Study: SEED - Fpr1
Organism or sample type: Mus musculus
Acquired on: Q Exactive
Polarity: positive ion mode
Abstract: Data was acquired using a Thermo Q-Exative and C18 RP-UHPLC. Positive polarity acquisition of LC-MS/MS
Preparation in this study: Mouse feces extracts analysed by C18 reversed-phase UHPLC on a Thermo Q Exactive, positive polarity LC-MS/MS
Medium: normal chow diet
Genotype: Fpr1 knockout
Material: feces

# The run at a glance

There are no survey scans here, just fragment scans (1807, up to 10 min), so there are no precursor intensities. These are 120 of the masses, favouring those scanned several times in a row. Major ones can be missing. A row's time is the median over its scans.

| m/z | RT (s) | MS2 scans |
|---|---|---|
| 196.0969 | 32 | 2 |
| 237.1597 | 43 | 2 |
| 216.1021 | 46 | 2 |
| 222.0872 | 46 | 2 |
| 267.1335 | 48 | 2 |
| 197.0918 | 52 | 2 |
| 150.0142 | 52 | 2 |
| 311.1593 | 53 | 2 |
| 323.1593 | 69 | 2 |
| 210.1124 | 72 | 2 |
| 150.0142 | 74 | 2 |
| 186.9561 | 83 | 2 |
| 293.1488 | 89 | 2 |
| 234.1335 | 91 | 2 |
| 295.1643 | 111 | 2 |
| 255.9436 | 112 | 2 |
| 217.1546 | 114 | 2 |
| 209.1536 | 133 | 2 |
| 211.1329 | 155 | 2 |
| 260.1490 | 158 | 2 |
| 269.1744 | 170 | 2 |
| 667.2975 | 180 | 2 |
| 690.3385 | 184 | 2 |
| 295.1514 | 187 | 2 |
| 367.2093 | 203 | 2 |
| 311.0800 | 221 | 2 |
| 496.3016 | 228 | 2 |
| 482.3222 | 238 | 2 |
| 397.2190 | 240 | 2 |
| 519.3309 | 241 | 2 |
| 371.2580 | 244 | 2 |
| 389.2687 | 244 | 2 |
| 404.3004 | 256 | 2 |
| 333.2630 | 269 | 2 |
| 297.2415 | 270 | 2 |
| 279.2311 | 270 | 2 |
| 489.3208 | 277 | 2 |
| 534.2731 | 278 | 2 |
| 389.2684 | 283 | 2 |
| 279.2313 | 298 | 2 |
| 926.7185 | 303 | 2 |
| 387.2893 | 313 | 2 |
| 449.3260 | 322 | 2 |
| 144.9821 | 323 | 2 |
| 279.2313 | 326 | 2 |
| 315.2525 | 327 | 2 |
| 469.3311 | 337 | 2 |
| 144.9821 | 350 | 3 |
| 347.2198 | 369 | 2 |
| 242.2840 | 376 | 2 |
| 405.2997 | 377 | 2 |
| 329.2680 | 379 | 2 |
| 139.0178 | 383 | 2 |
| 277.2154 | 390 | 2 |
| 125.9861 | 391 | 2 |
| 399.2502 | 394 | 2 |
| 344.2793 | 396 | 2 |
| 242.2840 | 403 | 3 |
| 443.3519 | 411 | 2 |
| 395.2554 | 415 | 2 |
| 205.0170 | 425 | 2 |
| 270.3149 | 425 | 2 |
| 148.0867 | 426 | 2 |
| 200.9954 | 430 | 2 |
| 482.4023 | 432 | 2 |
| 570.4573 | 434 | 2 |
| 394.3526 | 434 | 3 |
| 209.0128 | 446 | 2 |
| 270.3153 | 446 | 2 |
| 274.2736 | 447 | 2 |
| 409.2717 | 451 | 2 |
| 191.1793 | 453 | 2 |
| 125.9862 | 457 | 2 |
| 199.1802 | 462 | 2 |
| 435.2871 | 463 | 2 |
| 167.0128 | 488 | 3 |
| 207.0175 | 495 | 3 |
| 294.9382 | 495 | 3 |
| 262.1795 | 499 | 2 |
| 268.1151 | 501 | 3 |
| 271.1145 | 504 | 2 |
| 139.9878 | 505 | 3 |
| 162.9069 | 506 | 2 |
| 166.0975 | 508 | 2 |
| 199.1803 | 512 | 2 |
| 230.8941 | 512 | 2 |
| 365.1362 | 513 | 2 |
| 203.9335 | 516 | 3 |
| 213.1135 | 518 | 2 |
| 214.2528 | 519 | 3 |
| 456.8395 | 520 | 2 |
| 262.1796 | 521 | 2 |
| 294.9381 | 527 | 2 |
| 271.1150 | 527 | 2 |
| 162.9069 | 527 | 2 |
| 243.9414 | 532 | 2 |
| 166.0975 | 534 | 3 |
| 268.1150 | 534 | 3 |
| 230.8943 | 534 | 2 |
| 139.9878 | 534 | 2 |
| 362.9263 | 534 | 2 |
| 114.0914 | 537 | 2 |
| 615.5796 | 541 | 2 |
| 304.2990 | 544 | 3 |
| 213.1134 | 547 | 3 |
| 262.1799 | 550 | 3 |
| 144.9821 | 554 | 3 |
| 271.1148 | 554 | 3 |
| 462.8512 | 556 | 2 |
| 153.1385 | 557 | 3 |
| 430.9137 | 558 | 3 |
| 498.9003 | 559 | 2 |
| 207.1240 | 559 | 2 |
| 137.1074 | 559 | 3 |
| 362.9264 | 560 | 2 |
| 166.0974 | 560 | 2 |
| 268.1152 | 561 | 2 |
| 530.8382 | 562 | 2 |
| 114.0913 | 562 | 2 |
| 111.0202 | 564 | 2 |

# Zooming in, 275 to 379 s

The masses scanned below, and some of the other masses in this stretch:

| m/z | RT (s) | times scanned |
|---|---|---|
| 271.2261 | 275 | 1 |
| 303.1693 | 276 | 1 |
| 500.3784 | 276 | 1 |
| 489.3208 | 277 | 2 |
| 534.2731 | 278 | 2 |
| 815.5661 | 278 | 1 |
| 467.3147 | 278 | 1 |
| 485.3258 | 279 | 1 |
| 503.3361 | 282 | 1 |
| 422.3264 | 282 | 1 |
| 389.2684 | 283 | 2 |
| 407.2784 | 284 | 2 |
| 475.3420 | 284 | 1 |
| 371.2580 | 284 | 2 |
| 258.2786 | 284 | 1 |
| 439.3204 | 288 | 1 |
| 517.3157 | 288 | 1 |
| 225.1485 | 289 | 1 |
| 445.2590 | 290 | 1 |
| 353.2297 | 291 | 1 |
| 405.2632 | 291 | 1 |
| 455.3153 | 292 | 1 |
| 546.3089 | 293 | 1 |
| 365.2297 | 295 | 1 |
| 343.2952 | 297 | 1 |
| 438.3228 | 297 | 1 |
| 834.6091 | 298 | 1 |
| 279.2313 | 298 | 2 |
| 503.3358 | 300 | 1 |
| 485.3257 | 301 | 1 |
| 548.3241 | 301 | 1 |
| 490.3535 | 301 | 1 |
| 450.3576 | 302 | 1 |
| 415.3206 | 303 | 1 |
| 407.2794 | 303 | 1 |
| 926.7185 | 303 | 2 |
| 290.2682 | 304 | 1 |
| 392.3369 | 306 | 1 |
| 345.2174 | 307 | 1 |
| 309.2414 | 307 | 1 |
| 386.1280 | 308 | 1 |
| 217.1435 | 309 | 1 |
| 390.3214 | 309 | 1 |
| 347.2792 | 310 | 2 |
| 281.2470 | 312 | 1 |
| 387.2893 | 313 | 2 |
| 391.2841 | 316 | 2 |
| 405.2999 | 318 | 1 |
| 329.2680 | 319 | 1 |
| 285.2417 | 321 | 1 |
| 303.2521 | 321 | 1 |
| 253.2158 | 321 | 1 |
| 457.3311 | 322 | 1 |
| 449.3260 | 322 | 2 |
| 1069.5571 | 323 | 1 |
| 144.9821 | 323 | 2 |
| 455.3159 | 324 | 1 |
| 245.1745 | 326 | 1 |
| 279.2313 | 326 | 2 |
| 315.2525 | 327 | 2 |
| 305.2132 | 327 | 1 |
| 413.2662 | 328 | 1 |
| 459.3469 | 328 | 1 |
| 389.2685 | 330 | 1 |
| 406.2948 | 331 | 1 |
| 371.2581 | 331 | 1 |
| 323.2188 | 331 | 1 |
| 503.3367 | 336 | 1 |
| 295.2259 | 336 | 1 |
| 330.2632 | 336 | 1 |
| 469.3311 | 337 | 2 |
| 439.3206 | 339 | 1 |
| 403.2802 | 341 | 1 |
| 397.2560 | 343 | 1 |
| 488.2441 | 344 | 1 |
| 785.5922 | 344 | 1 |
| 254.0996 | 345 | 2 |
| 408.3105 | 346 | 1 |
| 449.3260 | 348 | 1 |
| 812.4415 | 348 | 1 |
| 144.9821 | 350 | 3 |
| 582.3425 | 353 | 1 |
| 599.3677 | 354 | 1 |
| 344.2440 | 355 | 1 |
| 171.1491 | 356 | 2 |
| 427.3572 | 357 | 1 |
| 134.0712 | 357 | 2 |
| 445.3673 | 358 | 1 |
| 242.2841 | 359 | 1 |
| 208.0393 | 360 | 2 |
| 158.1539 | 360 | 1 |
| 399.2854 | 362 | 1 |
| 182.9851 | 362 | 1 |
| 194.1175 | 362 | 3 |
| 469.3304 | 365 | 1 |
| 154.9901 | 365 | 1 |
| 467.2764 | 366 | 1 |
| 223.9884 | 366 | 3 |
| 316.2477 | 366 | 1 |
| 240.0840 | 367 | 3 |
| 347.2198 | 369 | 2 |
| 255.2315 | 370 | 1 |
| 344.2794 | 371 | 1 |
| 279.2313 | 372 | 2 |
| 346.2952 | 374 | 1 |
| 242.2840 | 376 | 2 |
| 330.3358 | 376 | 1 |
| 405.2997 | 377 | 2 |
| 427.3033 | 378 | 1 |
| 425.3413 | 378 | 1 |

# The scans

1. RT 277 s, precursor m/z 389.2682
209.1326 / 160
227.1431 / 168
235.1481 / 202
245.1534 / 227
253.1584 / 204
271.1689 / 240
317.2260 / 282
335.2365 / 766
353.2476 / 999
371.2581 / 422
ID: Fragment formulas: 371.2581 C24H35O3+, 353.2476 C24H33O2+, 335.2365 C24H31O+, 317.2260 C24H29+, 271.1689 C18H23O2+, 245.1534 C16H21O2+. Composition C24H37O4+; not identified further. Estimated probability 1.00. Likely class: Steroids and steroid derivatives.

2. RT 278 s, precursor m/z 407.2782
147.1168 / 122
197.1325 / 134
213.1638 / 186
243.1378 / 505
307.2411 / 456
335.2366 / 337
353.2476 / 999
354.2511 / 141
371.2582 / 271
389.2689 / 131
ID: Assigned ions: 371.2582 C24H35O3+, 353.2476 C24H33O2+, 335.2366 C24H31O+, 307.2411 C23H31+. Neutral formula C24H38O5 ([M+H]+); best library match 3-alpha-7-beta-12-keto, SMILES CC(CCC(=O)O)C1CCC2C3C(O)CC4CC(O)CCC4(C)C3CC(=O)C12C. Stereochemistry is not determined.

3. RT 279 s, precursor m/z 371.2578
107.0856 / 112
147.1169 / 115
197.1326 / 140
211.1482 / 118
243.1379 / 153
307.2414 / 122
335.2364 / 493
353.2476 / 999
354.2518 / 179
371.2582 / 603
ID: Comes out with scan 2, and the two masses fit one molecule, C24H38O5, as [M+H]+ there and [M+H-2H2O]+ here. So this ion is probably C24H35O3+.

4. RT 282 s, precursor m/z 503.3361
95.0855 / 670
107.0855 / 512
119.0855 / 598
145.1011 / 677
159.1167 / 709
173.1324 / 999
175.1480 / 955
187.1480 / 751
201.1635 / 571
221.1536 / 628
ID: [M+H]+ of C30H46O6. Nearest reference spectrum ilexgeninA, C12(C)CCC3(C(=O)O)CCC(C)C(C)(O)C3C1=CCC1C3(C)CCC(O)C(C)(C(=O)O)C3CCC12C; the fit is partial, so an isomer is as likely. Class: Lipids and lipid-like molecules > Prenol lipids.

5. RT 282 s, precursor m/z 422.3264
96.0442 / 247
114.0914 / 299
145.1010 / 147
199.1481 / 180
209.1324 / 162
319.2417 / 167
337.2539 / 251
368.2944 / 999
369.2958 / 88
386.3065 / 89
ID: Assigned ions: 368.2944 C25H38NO+, 337.2539 C24H33O+, 114.0914 C6H12NO+, 96.0442 C5H6NO+. Composition C25H44NO4+; not identified further. Estimated probability 0.99. Likely class: Steroids and steroid derivatives.

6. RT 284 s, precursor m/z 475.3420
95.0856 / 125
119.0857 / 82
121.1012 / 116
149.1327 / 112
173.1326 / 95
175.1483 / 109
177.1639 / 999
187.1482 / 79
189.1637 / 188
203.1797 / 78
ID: Assigned product ions: 189.1637 C14H21+, 177.1639 C13H21+, 121.1012 C9H13+, 95.0856 C7H11+. Composition C29H47O5+; not identified further. Estimated probability 0.98.

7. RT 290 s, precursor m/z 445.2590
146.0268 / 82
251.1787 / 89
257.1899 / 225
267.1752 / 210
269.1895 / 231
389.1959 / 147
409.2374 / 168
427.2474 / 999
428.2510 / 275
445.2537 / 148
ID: Peaks explained: 427.2474 C26H35O5+, 269.1895 C19H25O+, 257.1899 C18H25O+. Ion formula probably C26H37O6+. Estimated probability 0.55.

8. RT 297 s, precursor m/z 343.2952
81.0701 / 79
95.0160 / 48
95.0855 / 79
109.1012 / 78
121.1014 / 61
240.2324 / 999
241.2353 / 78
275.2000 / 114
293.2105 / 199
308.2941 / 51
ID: Fragments: 240.2324 C15H30NO+, 95.0855 C7H11+, 81.0701 C6H9+. Composition C19H39N2O3+; not identified further. Estimated probability 1.00. Likely class: Carboxylic acids and derivatives.

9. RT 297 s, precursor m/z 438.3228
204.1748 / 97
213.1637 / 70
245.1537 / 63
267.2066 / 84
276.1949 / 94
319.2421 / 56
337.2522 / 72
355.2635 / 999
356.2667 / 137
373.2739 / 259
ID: Fragment formulas: 373.2739 C24H37O3+, 355.2635 C24H35O2+, 204.1748 C14H22N+. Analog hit: Cygnocholic acid | CC(CCC(=O)O)C1CC(O)C2C3C(O)CC4CC(O)CCC4(C)C3CCC12C | [M+H]+ | delta +29.0265 | +CH3N. That gives C25H43NO5 ([M+H]+). Treat the relationship as a lead only.

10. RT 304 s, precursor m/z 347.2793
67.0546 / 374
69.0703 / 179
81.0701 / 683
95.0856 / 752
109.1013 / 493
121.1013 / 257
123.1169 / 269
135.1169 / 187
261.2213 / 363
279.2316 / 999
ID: Fragment formulas: 279.2316 C18H31O2+, 261.2213 C18H29O+, 109.1013 C8H13+, 95.0856 C7H11+, 81.0701 C6H9+, 67.0546 C5H7+. Likely formula C19H38O5 ([M+H]+, ion C19H39O5+). Estimated probability 0.99. Likely class: Fatty Acyls.
Candidates for C19H38O5 [M+H]+, with the chance of each: 4% methyl 9,10,18-trihydroxyoctadecanoate, COC(=O)CCCCCCCC(O)C(O)CCCCCCCCO | 4% 9,18-dihydroxy-10-methoxyoctadecanoic acid, COC(CCCCCCCCO)C(O)CCCCCCCC(=O)O | 4% 10,18-dihydroxy-9-methoxyoctadecanoic acid, COC(CCCCCCCC(=O)O)C(O)CCCCCCCCO | 88% something else

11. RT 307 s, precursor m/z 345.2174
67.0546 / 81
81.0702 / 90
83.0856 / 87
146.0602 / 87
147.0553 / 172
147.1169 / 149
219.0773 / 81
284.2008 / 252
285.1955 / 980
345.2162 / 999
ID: Assigned product ions: 285.1955 C18H25N2O+, 284.2008 C19H26NO+, 147.1169 C11H15+, 147.0553 C8H7N2O+. C20H29N2O3+ fits the precursor's mass; [M+H]+ of C20H28N2O3. Structure not assigned.

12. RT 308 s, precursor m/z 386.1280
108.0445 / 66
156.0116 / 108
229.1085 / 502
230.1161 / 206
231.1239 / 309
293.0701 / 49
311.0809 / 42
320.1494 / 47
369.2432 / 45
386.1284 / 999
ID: Fragment formulas: 231.1239 C12H15N4O+, 229.1085 C12H13N4O+. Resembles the [M+H]+ spectrum of Sulfapyrazole (Cc1cc(NS(=O)(=O)c2ccc(N)cc2)n(-c2ccccc2)n1, m/z 329.1067); the precursor differs by +C2H3NO. Likely C18H19N5O3S, observed as [M+H]+. The link is tentative.

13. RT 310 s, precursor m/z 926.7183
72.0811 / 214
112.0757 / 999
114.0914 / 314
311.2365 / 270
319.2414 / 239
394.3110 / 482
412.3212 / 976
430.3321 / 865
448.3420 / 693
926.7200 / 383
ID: Assigned ions: 448.3420 C27H46NO4+, 430.3321 C27H44NO3+, 412.3212 C27H42NO2+, 394.3110 C27H40NO+, 114.0914 C6H12NO+, 112.0757 C6H10NO+. Ion formula probably C55H96N3O8+. Estimated probability 0.56.
Candidates for C55H95N3O8 [M+H]+, with the chance of each: 45% CC(CCC(=O)NCCCCNCCCNC(=O)CCC(C)C1CCC2C3C(O)CC4CC(O)CCC4(C)C3CC(O)C12C)C1CCC2C3C(O)CC4CC(O)CCC4(C)C3CC(O)C12C | 55% something else

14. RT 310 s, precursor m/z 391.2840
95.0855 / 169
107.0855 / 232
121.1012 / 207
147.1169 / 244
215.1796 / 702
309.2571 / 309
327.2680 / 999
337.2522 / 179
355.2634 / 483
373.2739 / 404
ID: Fragments: 373.2739 C24H37O3+, 355.2634 C24H35O2+, 327.2680 C23H35O+, 309.2571 C23H33+, 215.1796 C16H23+, 147.1169 C11H15+. Putatively 12-Ketolithocholic acid (C24H38O4, [M+H]+): CC(CCC(=O)O)C1CCC2C3CCC4CC(O)CCC4(C)C3CC(=O)C12C

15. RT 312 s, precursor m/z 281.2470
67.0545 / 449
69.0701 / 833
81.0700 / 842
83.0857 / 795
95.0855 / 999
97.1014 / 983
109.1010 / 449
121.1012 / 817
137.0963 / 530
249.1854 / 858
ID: Assigned product ions: 97.1014 C7H13+, 95.0855 C7H11+, 81.0700 C6H9+. Composition C18H33O2+; not identified further. Estimated probability 1.00.

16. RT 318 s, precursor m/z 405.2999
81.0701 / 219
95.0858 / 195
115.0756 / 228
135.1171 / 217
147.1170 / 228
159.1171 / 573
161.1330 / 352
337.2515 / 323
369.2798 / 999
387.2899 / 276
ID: Assigned ions: 369.2798 C25H37O2+, 159.1171 C12H15+. Composition C25H41O4+; not identified further. Estimated probability 1.00. Likely class: Steroids and steroid derivatives.

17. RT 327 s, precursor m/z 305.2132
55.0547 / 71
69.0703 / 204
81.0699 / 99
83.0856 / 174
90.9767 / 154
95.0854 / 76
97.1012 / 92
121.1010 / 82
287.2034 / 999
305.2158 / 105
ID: Assigned product ions: 287.2034 C16H31O2S+, 83.0856 C6H11+, 69.0703 C5H9+. Likely formula C16H32O3S ([M+H]+, ion C16H33O3S+). Estimated probability 0.96.

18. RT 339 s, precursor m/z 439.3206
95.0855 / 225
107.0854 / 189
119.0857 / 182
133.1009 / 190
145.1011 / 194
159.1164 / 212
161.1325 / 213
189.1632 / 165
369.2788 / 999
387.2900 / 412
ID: Composition C29H43O3+; not identified further. A better scan would help confirm this. Estimated probability 0.97.

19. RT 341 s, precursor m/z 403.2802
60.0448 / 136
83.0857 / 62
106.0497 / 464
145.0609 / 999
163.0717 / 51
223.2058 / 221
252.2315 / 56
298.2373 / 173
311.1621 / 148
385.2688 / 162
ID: Fragments: 298.2373 C17H32NO3+, 223.2058 C15H27O+, 145.0609 C5H9N2O3+, 106.0497 C3H8NO3+. Likely formula C20H38N2O6 ([M+H]+, ion C20H39N2O6+). Estimated probability 0.98. Likely class: Carboxylic acids and derivatives.
Candidates for C20H38N2O6 [M+H]+, with the chance of each: 12% CC(C)CCCCCCCCCC(O)CC(=O)NCC(=O)NC(CO)C(=O)O (in silico) | 6% CCCCCCCCCCCCC(O)CC(=O)NCC(=O)NC(CO)C(=O)O (in silico) | 82% something else

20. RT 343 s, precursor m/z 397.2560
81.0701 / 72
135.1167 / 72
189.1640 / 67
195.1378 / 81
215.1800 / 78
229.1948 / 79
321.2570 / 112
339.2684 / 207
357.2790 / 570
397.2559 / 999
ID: Ion formula probably C20H38NaO6+. This ion alone may not settle the call.

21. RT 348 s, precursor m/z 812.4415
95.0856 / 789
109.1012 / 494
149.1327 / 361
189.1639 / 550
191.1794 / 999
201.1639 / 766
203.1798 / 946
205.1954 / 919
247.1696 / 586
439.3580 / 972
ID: Peaks explained: 439.3580 C30H47O2+, 205.1954 C15H25+, 203.1798 C15H23+, 201.1639 C15H21+, 191.1794 C14H23+, 95.0856 C7H11+. Likely formula C41H62O15 ([M+NH4]+, ion C41H66NO15+). Estimated probability 0.94.
Candidates for C41H62O15 [M+NH4]+, with the chance of each: 43% Betavulgaroside IV, CC1(C)CCC2(C(=O)O)CCC3(C)C(=CCC4C5(C)CCC(OC6OC(C(=O)O)C(O)C(OC(OCC(=O)O)C(O)C(=O)O)C6O)C(C)(C)C5CCC43C)C2C1 | 7% CC1C(OC2OC(C(=O)O)C(O)C(O)C2OC2OC(C(=O)O)C(O)C(O)C2O)CCC2(C)C1CCC1(C)C2CC=C2C3CC(C)(C(=O)O)CCC3(C)CCC21C | 50% something else

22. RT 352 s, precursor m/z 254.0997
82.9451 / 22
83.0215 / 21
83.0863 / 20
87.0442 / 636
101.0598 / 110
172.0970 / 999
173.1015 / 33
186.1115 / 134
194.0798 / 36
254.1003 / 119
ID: Assigned ions: 172.0970 C8H14NO3+, 101.0598 C5H9O2+, 87.0442 C4H7O2+. [M+Na]+ of C10H17NO5; best candidate, uncertain: 2-[acetyl(2-acetyloxyethyl)amino]ethyl acetate, CC(=O)OCCN(CCOC(C)=O)C(C)=O. Estimated probability 0.65. Likely class: Carboxylic acids and derivatives.
Candidates for C10H17NO5 [M+Na]+, with the chance of each: 65% 2-[acetyl(2-acetyloxyethyl)amino]ethyl acetate, CC(=O)OCCN(CCOC(C)=O)C(C)=O | 35% something else

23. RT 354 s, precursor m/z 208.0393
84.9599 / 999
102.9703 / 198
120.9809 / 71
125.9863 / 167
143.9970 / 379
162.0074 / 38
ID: Probably not a sample metabolite as such: calcium adduct ion, CaC7H10N3O2+. Estimated probability 0.80.

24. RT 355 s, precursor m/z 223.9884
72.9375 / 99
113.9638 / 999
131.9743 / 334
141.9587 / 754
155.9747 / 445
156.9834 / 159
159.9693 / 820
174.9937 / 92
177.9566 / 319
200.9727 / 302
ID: Reads as inorganic or metal-containing ion. Estimated probability 0.80.

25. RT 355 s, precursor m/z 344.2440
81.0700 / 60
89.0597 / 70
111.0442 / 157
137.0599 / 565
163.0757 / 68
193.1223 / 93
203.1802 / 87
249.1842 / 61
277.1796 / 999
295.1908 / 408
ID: Fragments: 295.1908 C17H27O4+, 277.1796 C17H25O3+, 203.1802 C15H23+, 163.0757 C10H11O2+, 137.0599 C8H9O2+, 111.0442 C6H7O2+. Likely formula C18H30O5 ([M+NH4]+, ion C18H34NO5+). Estimated probability 0.94.
Candidates for C18H30O5 [M+NH4]+, with the chance of each: 21% 11-(2-methoxy-3,4-dimethyl-5-oxofuran-2-yl)undecanoic acid, COC1(CCCCCCCCCCC(=O)O)OC(=O)C(C)=C1C | 5% COC(=O)CCCCCCCCCCC1(O)OC(=O)C(C)=C1C | 4% methyl 13-oxo-13-(2-oxooxolan-3-yl)tridecanoate, COC(=O)CCCCCCCCCCCC(=O)C1CCOC1=O | 70% something else

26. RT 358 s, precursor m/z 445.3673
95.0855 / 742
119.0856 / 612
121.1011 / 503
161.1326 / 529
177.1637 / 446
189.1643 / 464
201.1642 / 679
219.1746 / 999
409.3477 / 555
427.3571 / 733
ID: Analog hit: 5beta-Cholestane-3alpha,7alpha,26-triol | CC(CO)CCCC(C)C1CCC2C3C(O)CC4CC(O)CCC4(C)C3CCC12C | [M+H-H2O]+ | delta +42.0106 | +C2H2O. That gives C29H49O3+. The scaffold is a hypothesis.

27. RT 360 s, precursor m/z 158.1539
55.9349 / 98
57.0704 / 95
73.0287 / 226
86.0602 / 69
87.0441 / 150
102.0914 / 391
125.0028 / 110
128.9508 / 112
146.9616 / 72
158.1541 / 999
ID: Fragment formulas: 102.0914 C5H12NO+, 57.0704 C4H9+. Likely formula C9H19NO ([M+H]+, ion C9H20NO+).

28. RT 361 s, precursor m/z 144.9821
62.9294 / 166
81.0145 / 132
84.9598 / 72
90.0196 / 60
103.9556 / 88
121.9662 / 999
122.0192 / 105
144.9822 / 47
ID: Reads as inorganic or metal-containing ion. Estimated probability 0.80.

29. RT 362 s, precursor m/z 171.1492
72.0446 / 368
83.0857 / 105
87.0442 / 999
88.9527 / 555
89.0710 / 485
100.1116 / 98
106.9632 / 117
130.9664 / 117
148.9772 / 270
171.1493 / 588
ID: Likely formula C9H18N2O ([M+H]+, ion C9H19N2O+). Some main peaks are unassigned, so the spectrum may be mixed.

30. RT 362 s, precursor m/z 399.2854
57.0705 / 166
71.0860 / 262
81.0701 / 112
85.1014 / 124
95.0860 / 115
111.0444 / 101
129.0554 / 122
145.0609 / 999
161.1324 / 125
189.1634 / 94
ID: Composition C21H39N2O5+; not identified further. This ion alone may not settle the call. Estimated probability 0.90.

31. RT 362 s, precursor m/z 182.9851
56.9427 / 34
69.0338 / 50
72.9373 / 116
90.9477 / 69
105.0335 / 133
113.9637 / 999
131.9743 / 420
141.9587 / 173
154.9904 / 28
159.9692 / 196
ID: Reads as inorganic or metal-containing ion. Estimated probability 0.80.

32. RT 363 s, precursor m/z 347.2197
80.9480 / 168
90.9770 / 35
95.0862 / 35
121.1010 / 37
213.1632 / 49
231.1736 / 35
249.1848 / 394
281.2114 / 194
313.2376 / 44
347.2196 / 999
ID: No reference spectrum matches. Formula: undetermined. Fragments with one fitting formula: 121.1010 C9H13+, 95.0862 C7H11+.

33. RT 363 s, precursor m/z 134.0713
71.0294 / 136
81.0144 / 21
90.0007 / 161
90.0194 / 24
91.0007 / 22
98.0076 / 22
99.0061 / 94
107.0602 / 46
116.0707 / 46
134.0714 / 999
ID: Ion formula probably C7H8N3+.

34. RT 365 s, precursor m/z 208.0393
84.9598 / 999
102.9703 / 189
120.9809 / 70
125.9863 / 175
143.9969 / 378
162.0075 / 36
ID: Probably not a sample metabolite as such: calcium adduct ion, CaC7H10N3O2+. Estimated probability 0.80.

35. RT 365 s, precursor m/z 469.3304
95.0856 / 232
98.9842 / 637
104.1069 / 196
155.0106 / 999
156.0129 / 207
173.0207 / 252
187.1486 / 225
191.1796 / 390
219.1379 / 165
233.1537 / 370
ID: Composition C30H45O4+; not identified further. A better scan would help confirm this. Some main peaks are unassigned, so the spectrum may be mixed.

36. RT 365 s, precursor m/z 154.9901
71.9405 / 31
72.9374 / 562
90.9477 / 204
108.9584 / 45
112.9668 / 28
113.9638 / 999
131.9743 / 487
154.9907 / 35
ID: Reads as inorganic or metal-containing ion. Estimated probability 0.80.

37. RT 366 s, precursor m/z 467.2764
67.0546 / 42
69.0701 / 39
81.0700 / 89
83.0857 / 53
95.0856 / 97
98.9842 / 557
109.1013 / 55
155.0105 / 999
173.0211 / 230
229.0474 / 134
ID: Fragment formulas: 173.0211 C3H10O6P+, 155.0105 C3H8O5P+, 98.9842 H4O4P+. Composition C22H44O8P+; not identified further. Estimated probability 0.99. Likely class: Glycerophospholipids.

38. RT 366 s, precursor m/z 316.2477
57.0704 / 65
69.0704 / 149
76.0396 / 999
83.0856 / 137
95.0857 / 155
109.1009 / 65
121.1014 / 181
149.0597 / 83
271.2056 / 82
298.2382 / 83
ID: Peaks explained: 121.1014 C9H13+, 76.0396 C2H6NO2+. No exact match. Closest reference: 3-hydroxytetradecanoyl glycine, CCCCCCCCCCCC(O)CC(=O)NCC(=O)O ([M+H]+ 302.2326), shifted by +14.0157 (+CH2). Likely C17H33NO4, observed as [M+H]+. Probably one more CH2 (methylated form or homolog); the site is not known. The formula is firmer than the structure.

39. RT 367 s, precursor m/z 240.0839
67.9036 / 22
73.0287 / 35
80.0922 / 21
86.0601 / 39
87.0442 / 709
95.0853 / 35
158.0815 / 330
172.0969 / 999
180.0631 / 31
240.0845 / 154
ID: Ion formula probably C9H15NNaO5+. This ion alone may not settle the call. Estimated probability 0.68.

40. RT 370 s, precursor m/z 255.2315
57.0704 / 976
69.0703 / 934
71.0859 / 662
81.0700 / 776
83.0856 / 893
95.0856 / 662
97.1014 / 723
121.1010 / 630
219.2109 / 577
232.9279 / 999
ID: Assigned product ions: 97.1014 C7H13+, 83.0856 C6H11+, 81.0700 C6H9+, 71.0859 C5H11+, 69.0703 C5H9+, 57.0704 C4H9+. Composition C16H31O2+; not identified further. Estimated probability 1.00. Likely class: Fatty Acyls.

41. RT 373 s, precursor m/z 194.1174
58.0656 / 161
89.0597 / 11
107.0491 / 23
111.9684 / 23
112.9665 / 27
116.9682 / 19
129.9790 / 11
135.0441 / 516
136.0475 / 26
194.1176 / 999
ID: Peaks explained: 135.0441 C8H7O2+, 107.0491 C7H7O+, 58.0656 C3H8N+. [M]+ of C11H16NO2; best candidate, uncertain: (4-carboxyphenyl)methyl-trimethylazanium, C[N+](C)(C)Cc1ccc(C(=O)O)cc1. Estimated probability 0.58.
Candidates for C11H16NO2 [M]+, with the chance of each: 58% (4-carboxyphenyl)methyl-trimethylazanium, C[N+](C)(C)Cc1ccc(C(=O)O)cc1 | 6% (3-carboxyphenyl)methyl-trimethylazanium, C[N+](C)(C)Cc1cccc(C(=O)O)c1 | 36% something else

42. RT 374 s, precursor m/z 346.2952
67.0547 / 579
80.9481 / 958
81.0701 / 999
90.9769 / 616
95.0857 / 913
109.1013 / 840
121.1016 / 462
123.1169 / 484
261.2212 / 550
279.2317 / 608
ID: Likely formula C19H36O4 ([M+NH4]+, ion C19H40NO4+). A better scan would help confirm this. Estimated probability 0.88.

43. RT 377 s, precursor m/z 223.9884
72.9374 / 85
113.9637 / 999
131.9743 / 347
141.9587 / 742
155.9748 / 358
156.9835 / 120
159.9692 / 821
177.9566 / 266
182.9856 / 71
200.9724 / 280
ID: Reads as inorganic or metal-containing ion. Estimated probability 0.80.

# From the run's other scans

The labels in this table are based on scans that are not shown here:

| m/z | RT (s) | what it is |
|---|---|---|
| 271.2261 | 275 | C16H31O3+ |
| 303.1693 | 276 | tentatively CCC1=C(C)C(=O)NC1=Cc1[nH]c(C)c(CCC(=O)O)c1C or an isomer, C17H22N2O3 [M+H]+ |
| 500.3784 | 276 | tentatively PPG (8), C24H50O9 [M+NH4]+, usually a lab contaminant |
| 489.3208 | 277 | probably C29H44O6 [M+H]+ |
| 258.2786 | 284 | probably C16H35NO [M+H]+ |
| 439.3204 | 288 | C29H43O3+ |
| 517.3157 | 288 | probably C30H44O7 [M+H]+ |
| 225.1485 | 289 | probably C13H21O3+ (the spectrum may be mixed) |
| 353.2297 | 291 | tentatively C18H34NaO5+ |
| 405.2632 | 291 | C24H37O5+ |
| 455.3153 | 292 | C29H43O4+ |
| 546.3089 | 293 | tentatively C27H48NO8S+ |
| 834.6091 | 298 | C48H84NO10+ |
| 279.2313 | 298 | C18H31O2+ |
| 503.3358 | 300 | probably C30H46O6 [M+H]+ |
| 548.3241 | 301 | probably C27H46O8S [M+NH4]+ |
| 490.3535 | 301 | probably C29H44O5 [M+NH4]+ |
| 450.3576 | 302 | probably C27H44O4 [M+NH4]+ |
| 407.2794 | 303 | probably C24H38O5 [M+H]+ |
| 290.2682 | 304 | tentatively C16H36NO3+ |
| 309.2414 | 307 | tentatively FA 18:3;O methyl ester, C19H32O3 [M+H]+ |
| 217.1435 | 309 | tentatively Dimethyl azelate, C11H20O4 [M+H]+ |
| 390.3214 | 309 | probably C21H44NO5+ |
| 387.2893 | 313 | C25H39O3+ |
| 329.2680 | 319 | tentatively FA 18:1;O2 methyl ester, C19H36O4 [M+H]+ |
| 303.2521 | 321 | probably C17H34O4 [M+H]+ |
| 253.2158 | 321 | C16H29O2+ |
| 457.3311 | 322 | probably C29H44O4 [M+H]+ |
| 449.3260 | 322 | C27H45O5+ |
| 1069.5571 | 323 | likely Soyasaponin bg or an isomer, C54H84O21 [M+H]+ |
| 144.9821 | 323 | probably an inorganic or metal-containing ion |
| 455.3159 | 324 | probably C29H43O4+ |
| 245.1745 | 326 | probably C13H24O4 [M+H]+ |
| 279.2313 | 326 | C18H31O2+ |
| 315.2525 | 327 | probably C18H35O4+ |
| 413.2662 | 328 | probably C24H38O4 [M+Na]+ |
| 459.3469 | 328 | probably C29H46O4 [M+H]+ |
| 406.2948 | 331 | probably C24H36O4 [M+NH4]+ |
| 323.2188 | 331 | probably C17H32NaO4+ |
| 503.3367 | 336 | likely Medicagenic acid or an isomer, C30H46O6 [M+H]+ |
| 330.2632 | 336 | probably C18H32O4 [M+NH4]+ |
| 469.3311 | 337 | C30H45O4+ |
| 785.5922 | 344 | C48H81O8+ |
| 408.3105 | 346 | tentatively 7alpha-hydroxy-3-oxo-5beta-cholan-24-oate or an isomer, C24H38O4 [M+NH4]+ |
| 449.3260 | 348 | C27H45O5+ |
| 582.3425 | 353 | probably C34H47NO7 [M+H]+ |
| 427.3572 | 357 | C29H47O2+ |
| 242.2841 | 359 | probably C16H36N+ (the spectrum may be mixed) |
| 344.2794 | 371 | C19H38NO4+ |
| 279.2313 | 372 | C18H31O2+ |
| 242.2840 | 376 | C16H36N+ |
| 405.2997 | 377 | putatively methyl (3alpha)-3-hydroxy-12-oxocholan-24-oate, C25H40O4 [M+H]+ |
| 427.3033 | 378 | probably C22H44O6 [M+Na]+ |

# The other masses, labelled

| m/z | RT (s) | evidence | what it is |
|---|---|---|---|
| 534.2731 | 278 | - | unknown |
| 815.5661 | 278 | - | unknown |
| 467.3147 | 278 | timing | probably [M+H-2H2O]+ of the molecule that gives 503.3361 (tentatively ilexgeninA or an isomer) |
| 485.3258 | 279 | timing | probably [M+H-H2O]+ of the molecule that gives 503.3361 (tentatively ilexgeninA or an isomer) |
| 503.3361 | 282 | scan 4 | tentatively ilexgeninA or an isomer, C30H46O6 [M+H]+ |
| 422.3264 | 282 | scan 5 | C25H44NO4+ |
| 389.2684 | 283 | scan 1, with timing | probably [M+H-H2O]+ of the molecule that gives 407.2784 (putatively 3-alpha-7-beta-12-keto) |
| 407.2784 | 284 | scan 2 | putatively 3-alpha-7-beta-12-keto, C24H38O5 [M+H]+ |
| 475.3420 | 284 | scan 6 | C29H47O5+ |
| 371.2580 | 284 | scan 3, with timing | probably [M+H-2H2O]+ of the molecule that gives 407.2784 (putatively 3-alpha-7-beta-12-keto) |
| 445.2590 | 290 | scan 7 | tentatively C26H37O6+ |
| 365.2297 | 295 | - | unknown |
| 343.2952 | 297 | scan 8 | C19H39N2O3+ |
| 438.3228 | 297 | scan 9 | probably C25H43NO5 [M+H]+ |
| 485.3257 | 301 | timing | probably [M+H-H2O]+ of the molecule that gives 503.3358 (C30H46O6) |
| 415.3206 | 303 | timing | probably [M+H-H2O]+ of the molecule that gives 450.3576 (C27H44O4) |
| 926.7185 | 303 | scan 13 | tentatively C55H96N3O8+ |
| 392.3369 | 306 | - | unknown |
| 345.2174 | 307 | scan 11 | probably C20H28N2O3 [M+H]+ |
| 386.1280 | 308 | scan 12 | probably C18H19N5O3S [M+H]+ |
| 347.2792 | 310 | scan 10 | probably C19H38O5 [M+H]+ |
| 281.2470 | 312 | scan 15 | C18H33O2+ |
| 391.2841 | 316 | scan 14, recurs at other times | putatively 12-Ketolithocholic acid, C24H38O4 [M+H]+ (perhaps background, or a peak's tail) |
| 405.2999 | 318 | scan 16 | C25H41O4+ |
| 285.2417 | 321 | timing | probably [M+H-H2O]+ of the molecule that gives 303.2521 (C17H34O4) |
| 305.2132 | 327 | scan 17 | probably C16H32O3S [M+H]+ |
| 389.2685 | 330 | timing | probably [M+H]+ of the molecule that gives 406.2948 (C24H36O4) |
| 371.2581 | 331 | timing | probably [M+H-H2O]+ of the molecule that gives 406.2948 (C24H36O4) |
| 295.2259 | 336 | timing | probably [M+H-H2O]+ of the molecule that gives 330.2632 (C18H32O4) |
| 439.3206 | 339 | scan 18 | probably C29H43O3+ |
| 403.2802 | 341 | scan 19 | probably C20H38N2O6 [M+H]+ |
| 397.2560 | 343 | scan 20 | tentatively C20H38NaO6+ |
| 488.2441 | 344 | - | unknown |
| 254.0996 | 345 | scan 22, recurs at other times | tentatively 2-[acetyl(2-acetyloxyethyl)amino]ethyl acetate, C10H17NO5 [M+Na]+, usually a lab contaminant (perhaps background, or a peak's tail) |
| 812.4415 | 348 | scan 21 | probably C41H62O15 [M+NH4]+ |
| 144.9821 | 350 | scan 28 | probably an inorganic or metal-containing ion |
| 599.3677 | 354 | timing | probably [M+NH4]+ of the molecule that gives 582.3425 (C34H47NO7) |
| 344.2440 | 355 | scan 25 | probably C18H30O5 [M+NH4]+ |
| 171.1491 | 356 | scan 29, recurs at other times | probably C9H18N2O [M+H]+ (the spectrum may be mixed) (perhaps background, or a peak's tail) |
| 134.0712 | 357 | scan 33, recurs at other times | tentatively C7H8N3+ (perhaps background, or a peak's tail) |
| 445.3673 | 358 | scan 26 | C29H49O3+ |
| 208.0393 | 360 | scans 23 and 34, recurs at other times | probably a calcium adduct ion (perhaps background, or a peak's tail) |
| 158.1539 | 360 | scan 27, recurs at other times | probably C9H19NO [M+H]+ (perhaps background, or a peak's tail) |
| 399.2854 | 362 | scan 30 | probably C21H39N2O5+ |
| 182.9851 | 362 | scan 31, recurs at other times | probably an inorganic or metal-containing ion (perhaps background, or a peak's tail) |
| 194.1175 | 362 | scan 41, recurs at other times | tentatively (4-carboxyphenyl)methyl-trimethylazanium, C11H16NO2 [M]+, usually a lab contaminant (perhaps background, or a peak's tail) |
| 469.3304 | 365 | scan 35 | probably C30H45O4+ (the spectrum may be mixed) |
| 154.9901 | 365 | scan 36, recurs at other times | probably an inorganic or metal-containing ion (perhaps background, or a peak's tail) |
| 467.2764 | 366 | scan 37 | C22H44O8P+ |
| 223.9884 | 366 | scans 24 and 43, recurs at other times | probably an inorganic or metal-containing ion (perhaps background, or a peak's tail) |
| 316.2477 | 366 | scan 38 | probably C17H33NO4 [M+H]+ |
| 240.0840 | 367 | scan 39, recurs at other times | tentatively C9H15NNaO5+ (perhaps background, or a peak's tail) |
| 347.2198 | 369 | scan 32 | unknown |
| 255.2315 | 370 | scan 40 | C16H31O2+ |
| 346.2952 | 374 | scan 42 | probably C19H36O4 [M+NH4]+ |
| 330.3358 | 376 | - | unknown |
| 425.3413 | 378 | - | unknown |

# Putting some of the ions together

- At 282 s, 3 masses probably come from one molecule, tentatively ilexgeninA or an isomer (C30H46O6): 503.3361 [M+H]+, 485.3258 [M+H-H2O]+ and 467.3147 [M+H-2H2O]+.
- At 284 s, 3 masses probably come from one molecule, putatively 3-alpha-7-beta-12-keto (C24H38O5): 407.2784 [M+H]+, 389.2684 [M+H-H2O]+ and 371.2580 [M+H-2H2O]+.
- At 300 s, 2 masses probably come from one molecule, C30H46O6: 503.3358 [M+H]+ and 485.3257 [M+H-H2O]+.
- At 302 s, 2 masses probably come from one molecule, C27H44O4: 450.3576 [M+NH4]+ and 415.3206 [M+H-H2O]+.
- At 321 s, 2 masses probably come from one molecule, C17H34O4: 303.2521 [M+H]+ and 285.2417 [M+H-H2O]+.
- At 331 s, 3 masses probably come from one molecule, C24H36O4: 406.2948 [M+NH4]+, 389.2685 [M+H]+ and 371.2581 [M+H-H2O]+.
- At 336 s, 2 masses probably come from one molecule, C18H32O4: 330.2632 [M+NH4]+ and 295.2259 [M+H-H2O]+.
- At 353 s, 2 masses probably come from one molecule, C34H47NO7: 582.3425 [M+H]+ and 599.3677 [M+NH4]+.